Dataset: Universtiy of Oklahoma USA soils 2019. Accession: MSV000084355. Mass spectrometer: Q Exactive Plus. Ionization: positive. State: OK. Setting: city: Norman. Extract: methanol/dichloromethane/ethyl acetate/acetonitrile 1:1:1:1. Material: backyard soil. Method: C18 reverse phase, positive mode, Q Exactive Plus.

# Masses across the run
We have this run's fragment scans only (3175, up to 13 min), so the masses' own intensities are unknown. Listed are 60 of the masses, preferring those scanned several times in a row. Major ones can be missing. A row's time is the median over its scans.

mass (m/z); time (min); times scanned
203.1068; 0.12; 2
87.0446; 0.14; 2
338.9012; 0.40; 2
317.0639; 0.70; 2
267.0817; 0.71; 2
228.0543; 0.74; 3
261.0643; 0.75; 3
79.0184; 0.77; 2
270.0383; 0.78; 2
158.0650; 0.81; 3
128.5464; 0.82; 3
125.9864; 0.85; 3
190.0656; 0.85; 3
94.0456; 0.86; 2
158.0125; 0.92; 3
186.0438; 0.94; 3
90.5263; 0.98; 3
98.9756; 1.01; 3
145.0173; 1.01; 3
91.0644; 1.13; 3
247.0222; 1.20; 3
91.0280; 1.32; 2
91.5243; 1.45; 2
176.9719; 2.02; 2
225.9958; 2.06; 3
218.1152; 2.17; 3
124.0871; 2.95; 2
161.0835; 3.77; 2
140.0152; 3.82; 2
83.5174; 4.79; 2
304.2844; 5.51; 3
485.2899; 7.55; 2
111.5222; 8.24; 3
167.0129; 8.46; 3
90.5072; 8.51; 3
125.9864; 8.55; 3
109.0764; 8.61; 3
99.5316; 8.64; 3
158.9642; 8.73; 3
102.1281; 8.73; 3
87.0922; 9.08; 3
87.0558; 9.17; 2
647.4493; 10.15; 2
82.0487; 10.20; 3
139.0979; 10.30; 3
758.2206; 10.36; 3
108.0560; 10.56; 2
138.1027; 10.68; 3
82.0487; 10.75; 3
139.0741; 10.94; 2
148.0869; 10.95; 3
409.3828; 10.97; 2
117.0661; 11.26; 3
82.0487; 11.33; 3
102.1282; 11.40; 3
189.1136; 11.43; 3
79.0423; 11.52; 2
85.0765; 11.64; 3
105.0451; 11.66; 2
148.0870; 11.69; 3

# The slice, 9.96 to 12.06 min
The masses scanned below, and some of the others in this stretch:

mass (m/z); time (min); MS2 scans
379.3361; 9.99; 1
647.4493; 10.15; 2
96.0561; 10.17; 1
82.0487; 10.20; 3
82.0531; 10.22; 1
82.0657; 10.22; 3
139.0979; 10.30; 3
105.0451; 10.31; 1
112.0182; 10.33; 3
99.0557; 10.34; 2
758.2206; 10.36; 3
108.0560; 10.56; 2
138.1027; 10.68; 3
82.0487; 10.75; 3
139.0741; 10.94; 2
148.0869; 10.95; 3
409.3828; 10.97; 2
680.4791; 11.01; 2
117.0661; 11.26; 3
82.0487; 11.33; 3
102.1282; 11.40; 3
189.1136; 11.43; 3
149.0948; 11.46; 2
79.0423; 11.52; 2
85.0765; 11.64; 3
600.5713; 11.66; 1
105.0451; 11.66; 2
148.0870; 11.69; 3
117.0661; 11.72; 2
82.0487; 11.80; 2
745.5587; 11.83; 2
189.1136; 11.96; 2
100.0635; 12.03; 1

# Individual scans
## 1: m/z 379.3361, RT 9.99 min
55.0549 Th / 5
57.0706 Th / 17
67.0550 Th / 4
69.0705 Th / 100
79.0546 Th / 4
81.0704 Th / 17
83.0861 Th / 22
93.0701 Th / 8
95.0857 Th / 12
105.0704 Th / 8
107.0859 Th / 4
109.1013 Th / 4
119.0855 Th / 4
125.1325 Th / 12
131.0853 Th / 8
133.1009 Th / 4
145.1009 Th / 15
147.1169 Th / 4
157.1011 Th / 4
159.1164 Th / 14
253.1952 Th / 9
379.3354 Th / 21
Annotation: The ion is C28H43+. Likely class: Steroids and steroid derivatives. A better scan would help confirm this.
Assigned peaks: 55.0549: C4H7+; 57.0706: C4H9+; 67.0550: C5H7+; 69.0705: C5H9+; 81.0704: C6H9+; 83.0861: C6H11+; 93.0701: C7H9+; 95.0857: C7H11+; 105.0704: C8H9+; 125.1325: C9H17+; 131.0853: C10H11+; 145.1009: C11H13+; 157.1011: C12H13+; 159.1164: C12H15+; 253.1952: C19H25+ (loss of C9H18); 379.3354: precursor
Structure candidates, most likely first: Ergosterol, CC(C)C(C)C=CC(C)C1CCC2C3=CC=C4CC(O)CCC4(C)C3CCC21C as [M+H-H2O]+: 0.23; CC(C)C(C)C=CC(C)C1CCC2C3C(O)C=C4CC(O)CCC4(C)C3CCC12C as [M+H-2H2O]+: 0.07; CC1=C(C=CC2=CCCC3(C)C2CCC3C(C)C=CC(C)C(C)C)CC(O)CC1 as [M+H-H2O]+: 0.04; ergosta-7,22-diene-3beta,6beta-diol, CC(C)C(C)C=CC(C)C1CCC2C3=CC(O)C4CC(O)CCC4(C)C3CCC21C as [M+H-2H2O]+: 0.03; something else: 0.63

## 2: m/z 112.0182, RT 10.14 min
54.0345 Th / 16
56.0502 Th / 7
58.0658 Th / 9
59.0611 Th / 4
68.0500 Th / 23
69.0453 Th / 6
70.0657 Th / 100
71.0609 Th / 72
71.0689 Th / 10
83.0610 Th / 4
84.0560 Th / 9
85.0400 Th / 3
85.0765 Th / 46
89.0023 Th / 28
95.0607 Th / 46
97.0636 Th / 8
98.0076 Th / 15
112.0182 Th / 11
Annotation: No formula scored well. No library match.

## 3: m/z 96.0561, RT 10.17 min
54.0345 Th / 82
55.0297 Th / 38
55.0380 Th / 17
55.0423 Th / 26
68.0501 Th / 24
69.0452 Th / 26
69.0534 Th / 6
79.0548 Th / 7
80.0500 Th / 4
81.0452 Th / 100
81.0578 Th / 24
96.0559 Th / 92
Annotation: Tentative composition C4H6N3+.
Assigned peaks: 54.0345: C3H4N+ (loss of CH2N2); 55.0297: C2H3N2+ (loss of C2H3N); 69.0452: C3H5N2+ (loss of HCN); 96.0559: precursor
Structure candidates for C4H5N3 [M+H]+, most likely first: 2-aminopyrimidine, Nc1ncccn1: 0.14; something else: 0.86

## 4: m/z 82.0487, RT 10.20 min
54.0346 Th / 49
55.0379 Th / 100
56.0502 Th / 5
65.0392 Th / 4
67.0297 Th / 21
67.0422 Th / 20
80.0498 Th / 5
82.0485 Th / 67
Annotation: Precursor loses HCN to 55.0379. No formula scored well. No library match.

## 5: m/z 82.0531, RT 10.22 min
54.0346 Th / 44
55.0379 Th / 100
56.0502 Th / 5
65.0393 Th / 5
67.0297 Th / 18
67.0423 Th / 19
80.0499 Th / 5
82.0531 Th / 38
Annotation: Low-mass fragments fit 67.0297 C3H3N2+, 54.0346 C3H4N+. No formula scored well. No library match.

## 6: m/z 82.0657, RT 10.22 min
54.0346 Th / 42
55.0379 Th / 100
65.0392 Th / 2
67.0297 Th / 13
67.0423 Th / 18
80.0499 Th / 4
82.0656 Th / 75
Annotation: Likely formula C5H7N ([M+H]+, ion C5H8N+).

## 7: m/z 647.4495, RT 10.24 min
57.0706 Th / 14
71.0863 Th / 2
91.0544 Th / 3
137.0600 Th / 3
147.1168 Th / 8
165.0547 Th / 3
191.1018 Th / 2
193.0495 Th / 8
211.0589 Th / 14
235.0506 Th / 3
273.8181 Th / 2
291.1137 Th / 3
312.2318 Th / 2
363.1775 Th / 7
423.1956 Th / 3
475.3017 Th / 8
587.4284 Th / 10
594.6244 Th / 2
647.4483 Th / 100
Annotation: Tentative composition C36H64NaO8+. This ion alone may not settle the call.
Assigned peaks: 57.0706: C4H9+; 71.0863: C5H11+; 91.0544: C7H7+; 137.0600: C8H9O2+; 147.1168: C11H15+; 165.0547: C9H9O3+; 193.0495: C10H9O4+; 211.0589: C8H12NaO5+; 363.1775: C18H28NaO6+; 475.3017: C26H44NaO6+ (loss of C10H20O2); 587.4284: C34H60NaO6+ (loss of C2H4O2); 647.4483: precursor

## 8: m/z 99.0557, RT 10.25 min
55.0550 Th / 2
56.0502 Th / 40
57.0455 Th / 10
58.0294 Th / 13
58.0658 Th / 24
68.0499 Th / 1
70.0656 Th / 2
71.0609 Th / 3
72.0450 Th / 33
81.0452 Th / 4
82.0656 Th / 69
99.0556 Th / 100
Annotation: Likely formula C4H6N2O ([M+H]+, ion C4H7N2O+).
Assigned peaks: 56.0502: C3H6N+ (loss of HNCO); 57.0455: C2H5N2+ (loss of C2H2O); 58.0294: C2H4NO+ (loss of C2H3N); 71.0609: C3H7N2+ (loss of CO); 72.0450: C3H6NO+ (loss of HCN); 81.0452: C4H5N2+ (loss of H2O); 99.0556: precursor

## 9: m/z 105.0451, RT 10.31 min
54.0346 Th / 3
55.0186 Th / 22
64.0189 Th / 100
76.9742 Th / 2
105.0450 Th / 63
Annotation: Tentative composition C6H5N2+. A better scan would help confirm this.
Assigned peaks: 64.0189: C4H2N+ (loss of C2H3N); 105.0450: precursor

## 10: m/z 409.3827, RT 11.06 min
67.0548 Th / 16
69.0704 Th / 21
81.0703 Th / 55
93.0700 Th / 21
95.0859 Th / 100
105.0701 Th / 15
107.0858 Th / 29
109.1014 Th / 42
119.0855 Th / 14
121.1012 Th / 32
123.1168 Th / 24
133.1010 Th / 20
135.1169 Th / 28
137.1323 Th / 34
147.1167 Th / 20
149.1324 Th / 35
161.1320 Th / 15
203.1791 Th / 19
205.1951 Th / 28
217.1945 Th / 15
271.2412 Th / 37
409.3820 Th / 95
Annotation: The ion is C30H49+.
Assigned peaks: 67.0548: C5H7+; 69.0704: C5H9+; 81.0703: C6H9+; 93.0700: C7H9+; 95.0859: C7H11+; 105.0701: C8H9+; 107.0858: C8H11+; 109.1014: C8H13+; 119.0855: C9H11+; 121.1012: C9H13+; 123.1168: C9H15+; 133.1010: C10H13+; 135.1169: C10H15+; 137.1323: C10H17+; 147.1167: C11H15+; 149.1324: C11H17+; 161.1320: C12H17+; 203.1791: C15H23+; 205.1951: C15H25+; 217.1945: C16H25+ (loss of C14H24); 271.2412: C20H31+ (loss of C10H18); 409.3820: precursor

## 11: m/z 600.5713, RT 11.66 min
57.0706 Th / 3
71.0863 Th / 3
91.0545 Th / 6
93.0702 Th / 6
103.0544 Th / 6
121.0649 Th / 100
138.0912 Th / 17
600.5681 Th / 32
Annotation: The ion is C40H74NO2+. Likely class: Phenols.
Assigned peaks: 91.0545: C7H7+; 93.0702: C7H9+; 103.0544: C8H7+; 121.0649: C8H9O+; 138.0912: C8H12NO+; 600.5681: precursor

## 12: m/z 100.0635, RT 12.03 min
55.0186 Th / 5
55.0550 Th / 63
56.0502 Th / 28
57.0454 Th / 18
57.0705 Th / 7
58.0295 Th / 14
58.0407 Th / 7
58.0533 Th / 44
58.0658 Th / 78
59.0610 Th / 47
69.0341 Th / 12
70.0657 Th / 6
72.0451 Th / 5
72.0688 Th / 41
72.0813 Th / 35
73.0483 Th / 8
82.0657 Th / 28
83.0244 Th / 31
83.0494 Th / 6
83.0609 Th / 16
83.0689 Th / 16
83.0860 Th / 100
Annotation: Precursor loses CO to 72.0688, C2H2O to 58.0533. Low-mass fragments fit 83.0609 C4H7N2+, 72.0451 C3H6NO+, 70.0657 C4H8N+, 69.0341 C4H5O+, 59.0610 C2H7N2+, 58.0658 C3H8N+, 58.0295 C2H4NO+, 57.0454 C2H5N2+, 56.0502 C3H6N+, 55.0550 C4H7+. No formula scored well. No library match.

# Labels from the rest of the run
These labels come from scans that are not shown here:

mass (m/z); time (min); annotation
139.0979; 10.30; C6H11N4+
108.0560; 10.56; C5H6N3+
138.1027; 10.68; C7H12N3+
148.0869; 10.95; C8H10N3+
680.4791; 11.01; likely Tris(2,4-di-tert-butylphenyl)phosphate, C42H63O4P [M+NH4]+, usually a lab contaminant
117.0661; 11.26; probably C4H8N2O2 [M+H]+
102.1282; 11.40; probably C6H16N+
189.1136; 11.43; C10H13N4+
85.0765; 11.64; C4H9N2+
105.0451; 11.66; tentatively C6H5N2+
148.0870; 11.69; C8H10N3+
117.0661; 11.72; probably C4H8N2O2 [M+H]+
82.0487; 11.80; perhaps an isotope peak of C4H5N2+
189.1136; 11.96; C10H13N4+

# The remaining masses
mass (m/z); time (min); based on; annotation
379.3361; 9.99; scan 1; probably C28H43+
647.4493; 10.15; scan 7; tentatively C36H64NaO8+
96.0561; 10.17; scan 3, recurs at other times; tentatively C4H6N3+ (perhaps background, or a peak's tail)
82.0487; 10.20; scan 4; not assigned
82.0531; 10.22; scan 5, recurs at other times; not assigned (perhaps background, or a peak's tail)
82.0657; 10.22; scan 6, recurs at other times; probably C5H7N [M+H]+ (perhaps background, or a peak's tail)
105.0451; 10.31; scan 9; tentatively C6H5N2+
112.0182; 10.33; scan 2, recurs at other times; not assigned (perhaps background, or a peak's tail)
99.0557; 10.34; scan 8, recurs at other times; probably C4H6N2O [M+H]+ (perhaps background, or a peak's tail)
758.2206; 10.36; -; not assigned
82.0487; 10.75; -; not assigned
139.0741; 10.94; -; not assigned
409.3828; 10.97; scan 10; C30H49+
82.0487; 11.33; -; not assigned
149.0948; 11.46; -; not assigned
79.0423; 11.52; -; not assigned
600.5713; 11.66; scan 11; C40H74NO2+
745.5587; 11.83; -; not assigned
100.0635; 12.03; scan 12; not assigned